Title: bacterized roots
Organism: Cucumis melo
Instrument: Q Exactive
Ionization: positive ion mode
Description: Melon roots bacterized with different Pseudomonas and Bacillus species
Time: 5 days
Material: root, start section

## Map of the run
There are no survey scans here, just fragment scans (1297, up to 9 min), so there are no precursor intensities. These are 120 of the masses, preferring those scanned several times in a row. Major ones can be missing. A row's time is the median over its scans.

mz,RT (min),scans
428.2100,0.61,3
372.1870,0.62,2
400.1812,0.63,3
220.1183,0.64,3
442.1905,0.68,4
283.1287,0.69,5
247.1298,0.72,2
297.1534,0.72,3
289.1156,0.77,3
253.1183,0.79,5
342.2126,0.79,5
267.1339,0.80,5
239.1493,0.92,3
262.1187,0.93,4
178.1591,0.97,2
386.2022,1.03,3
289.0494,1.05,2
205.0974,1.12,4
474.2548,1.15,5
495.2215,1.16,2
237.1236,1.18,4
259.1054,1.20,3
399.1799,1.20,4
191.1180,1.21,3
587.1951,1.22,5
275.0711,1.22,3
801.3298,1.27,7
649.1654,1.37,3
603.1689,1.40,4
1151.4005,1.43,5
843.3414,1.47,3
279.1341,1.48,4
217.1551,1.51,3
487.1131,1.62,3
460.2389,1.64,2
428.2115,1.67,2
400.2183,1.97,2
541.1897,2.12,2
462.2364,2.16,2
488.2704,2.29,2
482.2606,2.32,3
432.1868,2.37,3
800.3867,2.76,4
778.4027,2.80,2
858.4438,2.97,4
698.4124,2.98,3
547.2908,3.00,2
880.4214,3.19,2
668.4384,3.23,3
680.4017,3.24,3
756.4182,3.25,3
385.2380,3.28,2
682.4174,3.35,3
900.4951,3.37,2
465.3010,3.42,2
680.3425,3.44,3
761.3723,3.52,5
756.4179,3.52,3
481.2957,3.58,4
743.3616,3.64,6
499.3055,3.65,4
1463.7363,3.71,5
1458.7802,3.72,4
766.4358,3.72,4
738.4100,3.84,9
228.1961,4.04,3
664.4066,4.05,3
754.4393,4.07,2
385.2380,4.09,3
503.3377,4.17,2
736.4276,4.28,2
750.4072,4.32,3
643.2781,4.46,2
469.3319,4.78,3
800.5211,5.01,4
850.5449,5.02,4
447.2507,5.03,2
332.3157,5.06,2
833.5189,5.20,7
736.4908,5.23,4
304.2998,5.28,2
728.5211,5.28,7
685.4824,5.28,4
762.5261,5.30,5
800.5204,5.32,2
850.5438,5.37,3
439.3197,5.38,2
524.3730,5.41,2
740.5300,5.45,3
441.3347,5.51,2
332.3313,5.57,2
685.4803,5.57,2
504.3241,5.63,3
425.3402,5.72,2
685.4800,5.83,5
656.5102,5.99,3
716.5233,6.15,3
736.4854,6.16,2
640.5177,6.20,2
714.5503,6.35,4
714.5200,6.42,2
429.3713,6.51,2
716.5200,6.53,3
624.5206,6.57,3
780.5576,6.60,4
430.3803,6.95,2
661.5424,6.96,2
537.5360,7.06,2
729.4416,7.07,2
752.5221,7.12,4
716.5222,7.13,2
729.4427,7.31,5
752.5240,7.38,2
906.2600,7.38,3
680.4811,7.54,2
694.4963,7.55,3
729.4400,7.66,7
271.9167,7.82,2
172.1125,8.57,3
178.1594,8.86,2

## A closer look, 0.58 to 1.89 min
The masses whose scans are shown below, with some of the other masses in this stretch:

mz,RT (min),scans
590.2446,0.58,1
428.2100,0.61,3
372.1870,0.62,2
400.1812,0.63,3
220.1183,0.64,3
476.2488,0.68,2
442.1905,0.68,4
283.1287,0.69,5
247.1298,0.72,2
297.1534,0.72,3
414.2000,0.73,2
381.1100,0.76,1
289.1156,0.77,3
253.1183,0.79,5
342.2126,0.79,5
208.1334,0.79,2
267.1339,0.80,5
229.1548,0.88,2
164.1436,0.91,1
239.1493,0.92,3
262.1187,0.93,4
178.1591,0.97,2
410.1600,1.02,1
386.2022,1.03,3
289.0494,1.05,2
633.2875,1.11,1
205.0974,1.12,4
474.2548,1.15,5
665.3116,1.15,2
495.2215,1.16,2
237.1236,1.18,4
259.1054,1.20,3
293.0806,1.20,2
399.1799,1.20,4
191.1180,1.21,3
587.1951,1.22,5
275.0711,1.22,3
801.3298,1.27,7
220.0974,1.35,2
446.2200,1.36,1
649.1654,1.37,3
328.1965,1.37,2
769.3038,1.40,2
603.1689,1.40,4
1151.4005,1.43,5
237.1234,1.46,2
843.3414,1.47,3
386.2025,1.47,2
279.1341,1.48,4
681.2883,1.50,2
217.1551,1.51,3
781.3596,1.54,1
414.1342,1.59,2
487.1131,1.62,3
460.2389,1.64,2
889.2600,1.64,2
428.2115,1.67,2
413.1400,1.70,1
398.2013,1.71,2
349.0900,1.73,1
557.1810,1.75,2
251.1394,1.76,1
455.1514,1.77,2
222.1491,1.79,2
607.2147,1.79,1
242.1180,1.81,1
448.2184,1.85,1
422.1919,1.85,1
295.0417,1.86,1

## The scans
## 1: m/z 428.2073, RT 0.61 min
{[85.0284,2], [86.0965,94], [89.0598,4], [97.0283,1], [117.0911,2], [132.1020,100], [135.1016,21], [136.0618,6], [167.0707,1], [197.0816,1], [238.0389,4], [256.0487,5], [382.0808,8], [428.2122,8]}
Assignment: Low-mass fragments fit 136.0618 C5H6N5+, 135.1016 C6H15O3+, 132.1020 C6H14NO2+, 86.0965 C5H12N+. Commonly read as 86.0965 (leucine or isoleucine immonium), though other structures fit.

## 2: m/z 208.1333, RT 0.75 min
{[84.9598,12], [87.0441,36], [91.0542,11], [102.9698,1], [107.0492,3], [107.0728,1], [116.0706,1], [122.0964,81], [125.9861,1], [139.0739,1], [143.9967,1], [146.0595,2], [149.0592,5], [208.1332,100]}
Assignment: Likely formula C12H18NO2 ([M]+, ion C12H18NO2+).
Peak formulas, by exact mass: 87.0441 = C4H7O2+; 91.0542 = C7H7+; 107.0492 = C7H7O+; 122.0964 = C8H12N+; 149.0592 = C9H9O2+; 208.1332 = C12H18NO2+ (precursor)
Structure candidates for C12H18NO2 [M]+, most likely first: 35% 4-(2,4,6-trimethylpyridin-1-ium-1-yl)butanoic acid, Cc1cc(C)[n+](CCCC(=O)O)c(C)c1; 65% none of these

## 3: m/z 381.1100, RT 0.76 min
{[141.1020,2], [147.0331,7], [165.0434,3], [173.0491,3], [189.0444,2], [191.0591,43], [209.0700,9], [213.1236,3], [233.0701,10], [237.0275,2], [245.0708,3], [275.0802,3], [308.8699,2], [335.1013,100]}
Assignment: Likely metal adduct ion.

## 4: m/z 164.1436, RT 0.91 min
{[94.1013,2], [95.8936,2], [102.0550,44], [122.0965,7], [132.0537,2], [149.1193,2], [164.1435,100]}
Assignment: Likely formula C11H17N ([M+H]+, ion C11H18N+).

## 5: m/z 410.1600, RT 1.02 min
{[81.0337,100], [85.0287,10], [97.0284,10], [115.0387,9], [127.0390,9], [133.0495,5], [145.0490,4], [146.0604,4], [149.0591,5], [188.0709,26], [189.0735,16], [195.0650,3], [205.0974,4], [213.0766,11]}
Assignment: Low-mass fragments fit 127.0390 C6H7O3+, 115.0387 C5H7O3+, 97.0284 C5H5O2+, 85.0287 C4H5O2+, 81.0337 C5H5O+.

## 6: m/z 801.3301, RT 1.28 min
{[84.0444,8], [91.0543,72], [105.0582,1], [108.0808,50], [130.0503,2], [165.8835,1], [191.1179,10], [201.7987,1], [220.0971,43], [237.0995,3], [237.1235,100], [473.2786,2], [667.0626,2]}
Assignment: Low-mass fragments fit 108.0808 C7H10N+, 91.0543 C7H7+, 84.0444 C4H6NO+. Commonly read as 91.0543 (benzyl or tropylium), though other structures fit.

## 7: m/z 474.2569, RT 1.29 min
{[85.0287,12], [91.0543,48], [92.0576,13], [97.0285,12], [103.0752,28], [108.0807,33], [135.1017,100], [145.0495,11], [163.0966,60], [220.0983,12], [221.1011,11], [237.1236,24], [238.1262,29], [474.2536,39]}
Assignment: Low-mass fragments fit 135.1017 C6H15O3+, 108.0807 C7H10N+, 97.0285 C5H5O2+, 91.0543 C7H7+, 85.0287 C4H5O2+. Commonly read as 91.0543 (benzyl or tropylium), though other structures fit.

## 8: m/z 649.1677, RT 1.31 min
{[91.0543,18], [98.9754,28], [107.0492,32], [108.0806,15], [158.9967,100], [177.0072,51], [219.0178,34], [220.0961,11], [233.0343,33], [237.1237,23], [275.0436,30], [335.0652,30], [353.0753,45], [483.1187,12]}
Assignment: Low-mass fragments fit 108.0806 C7H10N+, 107.0492 C7H7O+, 91.0543 C7H7+. Commonly read as 91.0543 (benzyl or tropylium), though other structures fit.

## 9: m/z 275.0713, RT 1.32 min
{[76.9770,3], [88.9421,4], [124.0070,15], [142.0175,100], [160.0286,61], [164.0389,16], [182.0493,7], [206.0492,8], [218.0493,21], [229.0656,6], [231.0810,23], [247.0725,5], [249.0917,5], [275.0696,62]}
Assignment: Reads as calcium adduct ion (CaC12H15N2O3+).

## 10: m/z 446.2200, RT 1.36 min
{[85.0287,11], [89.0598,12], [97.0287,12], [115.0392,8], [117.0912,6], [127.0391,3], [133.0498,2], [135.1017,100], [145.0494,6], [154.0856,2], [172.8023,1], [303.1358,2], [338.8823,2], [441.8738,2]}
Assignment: Low-mass fragments fit 135.1017 C6H15O3+, 117.0912 C6H13O2+, 115.0392 C5H7O3+, 97.0287 C5H5O2+, 89.0598 C4H9O2+, 85.0287 C4H5O2+. Candidate ion formulas, none certain: C24H32NO7+ 0.19.

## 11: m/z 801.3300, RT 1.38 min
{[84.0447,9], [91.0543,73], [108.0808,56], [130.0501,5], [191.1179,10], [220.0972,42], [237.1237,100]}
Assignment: Low-mass fragments fit 108.0808 C7H10N+, 91.0543 C7H7+, 84.0447 C4H6NO+. Commonly read as 91.0543 (benzyl or tropylium), though other structures fit.

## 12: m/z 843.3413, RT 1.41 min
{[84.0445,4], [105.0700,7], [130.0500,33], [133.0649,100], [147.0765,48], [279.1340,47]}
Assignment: Low-mass fragments fit 147.0765 C5H11N2O3+, 130.0500 C5H8NO3+, 105.0700 C8H9+.

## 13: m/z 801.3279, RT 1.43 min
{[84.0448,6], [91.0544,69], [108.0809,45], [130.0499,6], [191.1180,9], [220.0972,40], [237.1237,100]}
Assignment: Low-mass fragments fit 130.0499 C5H8NO3+, 108.0809 C7H10N+, 91.0544 C7H7+, 84.0448 C4H6NO+. Commonly read as 91.0544 (benzyl or tropylium), though other structures fit.

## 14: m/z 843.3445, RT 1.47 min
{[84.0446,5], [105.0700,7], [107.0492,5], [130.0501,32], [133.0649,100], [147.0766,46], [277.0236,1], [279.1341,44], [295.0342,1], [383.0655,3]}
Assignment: Low-mass fragments fit 147.0766 C5H11N2O3+, 130.0501 C5H8NO3+, 105.0700 C8H9+, 84.0446 C4H6NO+.

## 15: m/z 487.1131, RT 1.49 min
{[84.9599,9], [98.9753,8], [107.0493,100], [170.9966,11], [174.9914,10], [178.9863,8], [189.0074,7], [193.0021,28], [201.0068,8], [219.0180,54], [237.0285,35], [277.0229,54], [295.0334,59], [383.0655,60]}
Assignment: Low-mass fragments fit 107.0493 C7H7O+. Candidate ion formulas, none certain: C18H23N4O10S+ 0.40.

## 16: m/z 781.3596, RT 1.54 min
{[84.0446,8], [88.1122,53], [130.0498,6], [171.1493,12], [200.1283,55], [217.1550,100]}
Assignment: Low-mass fragments fit 171.1493 C9H19N2O+, 130.0498 C5H8NO3+, 88.1122 C5H14N+, 84.0446 C4H6NO+.

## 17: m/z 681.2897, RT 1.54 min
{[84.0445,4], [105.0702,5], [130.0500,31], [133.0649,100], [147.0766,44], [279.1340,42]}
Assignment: Low-mass fragments fit 147.0766 C5H11N2O3+, 130.0500 C5H8NO3+, 105.0702 C8H9+. Candidate ion formulas, none certain: C32H45N2O14+ 0.10.

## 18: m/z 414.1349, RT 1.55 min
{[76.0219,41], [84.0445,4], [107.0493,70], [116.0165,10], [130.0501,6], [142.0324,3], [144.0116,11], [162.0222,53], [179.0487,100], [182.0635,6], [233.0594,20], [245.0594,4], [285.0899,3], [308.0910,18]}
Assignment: Tentatively S-(4-Hydroxybenzyl)glutathione, NC(CCC(=O)NC(CSCc1ccc(O)cc1)C(=O)NCC(=O)O)C(=O)O or a related isomer (C17H23N3O7S, [M+H]+). Likely class: Carboxylic acids and derivatives.
Peak formulas, by exact mass: 76.0219 = C2H6NS+; 107.0493 = C7H7O+; 116.0165 = C4H6NOS+; 130.0501 = C5H8NO3+; 144.0116 = C5H6NO2S+; 162.0222 = C5H8NO3S+; 182.0635 = C9H12NOS+; 308.0910 = C10H18N3O6S+
Structure candidates for C17H23N3O7S [M+H]+, most likely first: 17% S-(4-Hydroxybenzyl)glutathione, NC(CCC(=O)NC(CSCc1ccc(O)cc1)C(=O)NCC(=O)O)C(=O)O; 3% NC(CCC(=O)NC(CSCc1ccccc1O)C(=O)NCC(=O)O)C(=O)O; 80% none of these

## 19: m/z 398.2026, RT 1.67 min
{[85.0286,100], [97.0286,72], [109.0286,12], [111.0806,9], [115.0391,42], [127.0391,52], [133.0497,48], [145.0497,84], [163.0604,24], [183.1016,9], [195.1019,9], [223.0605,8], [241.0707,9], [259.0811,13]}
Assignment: Tentatively C=C(C)CCOC1OC(COC2OCC(O)C(O)C2O)C(O)C(O)C1O or a related isomer (C16H28O10, [M+NH4]+). Likely class: Fatty Acyls.
Peak formulas, by exact mass: 85.0286 = C4H5O2+; 97.0286 = C5H5O2+; 109.0286 = C6H5O2+; 111.0806 = C7H11O+; 115.0391 = C5H7O3+; 127.0391 = C6H7O3+; 133.0497 = C5H9O4+; 145.0497 = C6H9O4+; 163.0604 = C6H11O5+; 183.1016 = C10H15O3+; 195.1019 = C11H15O3+
Structure candidates for C16H28O10 [M+NH4]+, most likely first: 8% C=C(C)CCOC1OC(COC2OCC(O)C(O)C2O)C(O)C(O)C1O; 5% C=C(C)CCOC1OC(COC2OC(CO)C(O)C2O)C(O)C(O)C1O; 5% CCC=CCOC1OC(COC2OCC(O)C(O)C2O)C(O)C(O)C1O; 82% none of these

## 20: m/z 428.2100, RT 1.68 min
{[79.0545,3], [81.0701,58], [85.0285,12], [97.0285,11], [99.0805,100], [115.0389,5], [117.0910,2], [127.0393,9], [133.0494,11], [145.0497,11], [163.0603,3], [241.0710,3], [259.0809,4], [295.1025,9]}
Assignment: Low-mass fragments fit 127.0393 C6H7O3+, 115.0389 C5H7O3+, 99.0805 C6H11O+, 97.0285 C5H5O2+, 85.0285 C4H5O2+, 81.0701 C6H9+. Candidate ion formulas, none certain: C21H34NO6S+ 0.38.

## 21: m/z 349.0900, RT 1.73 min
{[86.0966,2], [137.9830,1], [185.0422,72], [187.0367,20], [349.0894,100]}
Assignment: Likely formula C15H18O8 ([M+Na]+, ion C15H18NaO8+).
Peak formulas, by exact mass: 185.0422 = C6H10NaO5+; 187.0367 = C9H8NaO3+; 349.0894 = C15H18NaO8+ (precursor)
Structure candidates for C15H18O8 [M+Na]+, most likely first: 16% O=C(O)C=Cc1ccccc1OC1OC(CO)C(O)C(O)C1O; 4% O=C(O)C(=Cc1ccccc1)OC1OC(CO)C(O)C(O)C1O; 80% none of these

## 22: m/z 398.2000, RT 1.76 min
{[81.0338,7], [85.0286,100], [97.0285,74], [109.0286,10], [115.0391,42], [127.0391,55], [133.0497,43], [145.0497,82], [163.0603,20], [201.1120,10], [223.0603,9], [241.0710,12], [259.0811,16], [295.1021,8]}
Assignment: Tentatively C=C(C)CCOC1OC(COC2OCC(O)C(O)C2O)C(O)C(O)C1O or a related isomer (C16H28O10, [M+NH4]+). Likely class: Fatty Acyls.
Peak formulas, by exact mass: 81.0338 = C5H5O+; 85.0286 = C4H5O2+; 97.0285 = C5H5O2+; 109.0286 = C6H5O2+; 115.0391 = C5H7O3+; 127.0391 = C6H7O3+; 133.0497 = C5H9O4+; 145.0497 = C6H9O4+; 163.0603 = C6H11O5+; 201.1120 = C10H17O4+; 295.1021 = C11H19O9+
Structure candidates for C16H28O10 [M+NH4]+, most likely first: 8% C=C(C)CCOC1OC(COC2OCC(O)C(O)C2O)C(O)C(O)C1O; 5% C=C(C)CCOC1OC(COC2OC(CO)C(O)C2O)C(O)C(O)C1O; 5% CCC=CCOC1OC(COC2OCC(O)C(O)C2O)C(O)C(O)C1O; 82% none of these

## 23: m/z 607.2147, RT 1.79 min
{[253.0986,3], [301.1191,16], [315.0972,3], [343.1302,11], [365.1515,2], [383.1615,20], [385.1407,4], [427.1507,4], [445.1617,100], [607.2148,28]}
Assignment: Mass differences fit C6H10O5 to 445.1617. Candidate ion formulas, none certain: C28H35N2O13+ 0.56. Assuming C28H35N2O13+: assigned ions: 445.1617 C22H25N2O8+, 385.1407 C20H21N2O6+, 383.1615 C21H23N2O5+, 343.1302 C18H19N2O5+, 301.1191 C16H17N2O4+.

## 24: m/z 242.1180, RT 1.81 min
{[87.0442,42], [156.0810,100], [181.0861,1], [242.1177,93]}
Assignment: Likely formula C15H16NO2 ([M]+, ion C15H16NO2+). Likely class: Pyridines and derivatives.
Peak formulas, by exact mass: 87.0442 = C4H7O2+; 156.0810 = C11H10N+; 242.1177 = C15H16NO2+ (precursor)
Structure candidates for C15H16NO2 [M]+, most likely first: 22% O=C(O)CCC[n+]1ccc(-c2ccccc2)cc1 (in silico); 78% none of these

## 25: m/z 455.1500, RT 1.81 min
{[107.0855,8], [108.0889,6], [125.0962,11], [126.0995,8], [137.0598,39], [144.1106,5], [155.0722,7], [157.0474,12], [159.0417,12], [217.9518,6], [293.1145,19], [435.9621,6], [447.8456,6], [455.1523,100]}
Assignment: Low-mass fragments fit 125.0962 C8H13O+, 107.0855 C8H11+.

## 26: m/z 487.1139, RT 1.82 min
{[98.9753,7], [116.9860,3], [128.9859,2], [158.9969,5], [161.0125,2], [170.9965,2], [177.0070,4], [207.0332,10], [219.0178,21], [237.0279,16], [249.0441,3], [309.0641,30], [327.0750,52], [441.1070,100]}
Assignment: Likely metal adduct ion.

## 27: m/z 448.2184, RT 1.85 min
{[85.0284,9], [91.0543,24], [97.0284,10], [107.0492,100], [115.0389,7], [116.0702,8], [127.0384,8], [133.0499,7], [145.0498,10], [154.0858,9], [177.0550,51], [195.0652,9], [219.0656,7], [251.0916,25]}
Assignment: Low-mass fragments fit 116.0702 C5H10NO2+, 115.0389 C5H7O3+, 107.0492 C7H7O+, 97.0284 C5H5O2+, 91.0543 C7H7+, 85.0284 C4H5O2+. Commonly read as 91.0543 (benzyl or tropylium), though other structures fit.

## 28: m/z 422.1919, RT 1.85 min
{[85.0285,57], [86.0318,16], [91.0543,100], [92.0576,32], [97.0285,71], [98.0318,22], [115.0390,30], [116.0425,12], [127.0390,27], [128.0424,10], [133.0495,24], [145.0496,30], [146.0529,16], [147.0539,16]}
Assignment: Low-mass fragments fit 127.0390 C6H7O3+, 115.0390 C5H7O3+, 97.0285 C5H5O2+, 91.0543 C7H7+, 85.0285 C4H5O2+. Commonly read as 91.0543 (benzyl or tropylium), though other structures fit.

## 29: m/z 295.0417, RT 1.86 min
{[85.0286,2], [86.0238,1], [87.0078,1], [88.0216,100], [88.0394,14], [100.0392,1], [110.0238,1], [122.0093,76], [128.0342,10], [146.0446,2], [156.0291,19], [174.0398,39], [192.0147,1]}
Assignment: Best ion formula, uncertain: C9H15N2O5S2+. Another ion of the same compound would help confirm this.
Peak formulas, by exact mass: 88.0216 = C3H6NS+; 88.0394 = C3H6NO2+; 128.0342 = C5H6NO3+; 156.0291 = C6H6NO4+

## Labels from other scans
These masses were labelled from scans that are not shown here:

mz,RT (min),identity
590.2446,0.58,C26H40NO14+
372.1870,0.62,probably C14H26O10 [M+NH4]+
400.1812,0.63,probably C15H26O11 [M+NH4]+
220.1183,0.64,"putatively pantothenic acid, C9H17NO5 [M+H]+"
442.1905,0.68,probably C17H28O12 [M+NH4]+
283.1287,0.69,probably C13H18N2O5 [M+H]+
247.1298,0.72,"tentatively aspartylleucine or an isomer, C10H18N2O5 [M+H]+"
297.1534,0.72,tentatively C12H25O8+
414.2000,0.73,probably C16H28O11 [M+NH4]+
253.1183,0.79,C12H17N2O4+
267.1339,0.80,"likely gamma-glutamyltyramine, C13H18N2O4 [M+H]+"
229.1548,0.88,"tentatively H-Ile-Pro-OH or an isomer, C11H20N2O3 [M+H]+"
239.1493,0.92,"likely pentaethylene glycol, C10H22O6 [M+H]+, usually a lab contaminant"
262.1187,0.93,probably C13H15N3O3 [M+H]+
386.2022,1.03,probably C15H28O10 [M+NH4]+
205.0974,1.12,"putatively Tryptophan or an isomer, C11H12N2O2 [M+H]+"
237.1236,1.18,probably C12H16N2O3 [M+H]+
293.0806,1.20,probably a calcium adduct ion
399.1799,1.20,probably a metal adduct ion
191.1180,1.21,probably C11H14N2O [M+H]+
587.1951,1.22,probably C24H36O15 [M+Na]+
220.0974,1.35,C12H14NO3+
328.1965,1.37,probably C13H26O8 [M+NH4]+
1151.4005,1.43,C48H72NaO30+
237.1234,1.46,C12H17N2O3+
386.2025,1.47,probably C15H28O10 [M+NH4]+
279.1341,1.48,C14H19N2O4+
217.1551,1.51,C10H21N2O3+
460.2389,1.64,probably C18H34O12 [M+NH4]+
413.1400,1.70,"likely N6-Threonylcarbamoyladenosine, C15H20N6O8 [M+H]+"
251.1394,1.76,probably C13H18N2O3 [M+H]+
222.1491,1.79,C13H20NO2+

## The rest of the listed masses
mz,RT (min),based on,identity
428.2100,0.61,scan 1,no label
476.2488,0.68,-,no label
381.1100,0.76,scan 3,probably a metal adduct ion
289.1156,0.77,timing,probably [M+Na]+ of the molecule that gives 267.1339 (likely gamma-glutamyltyramine)
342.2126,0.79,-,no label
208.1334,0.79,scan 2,probably C12H18NO2 [M]+
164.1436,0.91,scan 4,probably C11H17N [M+H]+
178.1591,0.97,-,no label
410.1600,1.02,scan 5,no label
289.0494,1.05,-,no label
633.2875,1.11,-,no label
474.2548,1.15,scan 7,no label
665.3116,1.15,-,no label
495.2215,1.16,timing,probably [2M+Na]+ of the molecule that gives 237.1236 (C12H16N2O3)
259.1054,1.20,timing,probably [M+Na]+ of the molecule that gives 237.1236 (C12H16N2O3)
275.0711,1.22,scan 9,probably a calcium adduct ion
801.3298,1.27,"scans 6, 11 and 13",no label
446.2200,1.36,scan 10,no label
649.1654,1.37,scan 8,no label
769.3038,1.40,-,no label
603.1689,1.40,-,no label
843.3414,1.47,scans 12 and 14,no label
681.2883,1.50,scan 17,no label
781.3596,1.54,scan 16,no label
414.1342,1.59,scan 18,"tentatively S-(4-Hydroxybenzyl)glutathione or an isomer, C17H23N3O7S [M+H]+"
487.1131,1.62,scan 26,probably a metal adduct ion
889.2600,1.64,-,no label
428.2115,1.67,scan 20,no label
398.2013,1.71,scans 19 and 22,"tentatively C=C(C)CCOC1OC(COC2OCC(O)C(O)C2O)C(O)C(O)C1O or an isomer, C16H28O10 [M+NH4]+"
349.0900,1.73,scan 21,probably C15H18O8 [M+Na]+
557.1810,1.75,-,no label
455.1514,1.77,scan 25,no label
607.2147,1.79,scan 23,no label
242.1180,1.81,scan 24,probably C15H16NO2 [M]+
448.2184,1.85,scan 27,no label
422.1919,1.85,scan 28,no label
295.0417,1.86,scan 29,tentatively C9H15N2O5S2+

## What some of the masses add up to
- At 0.80 min, 2 masses probably come from one molecule, likely gamma-glutamyltyramine (C13H18N2O4): 267.1339 [M+H]+ and 289.1156 [M+Na]+.
- At 1.18 min, 3 masses probably come from one molecule, C12H16N2O3: 237.1236 [M+H]+, 259.1054 [M+Na]+ and 495.2215 [2M+Na]+.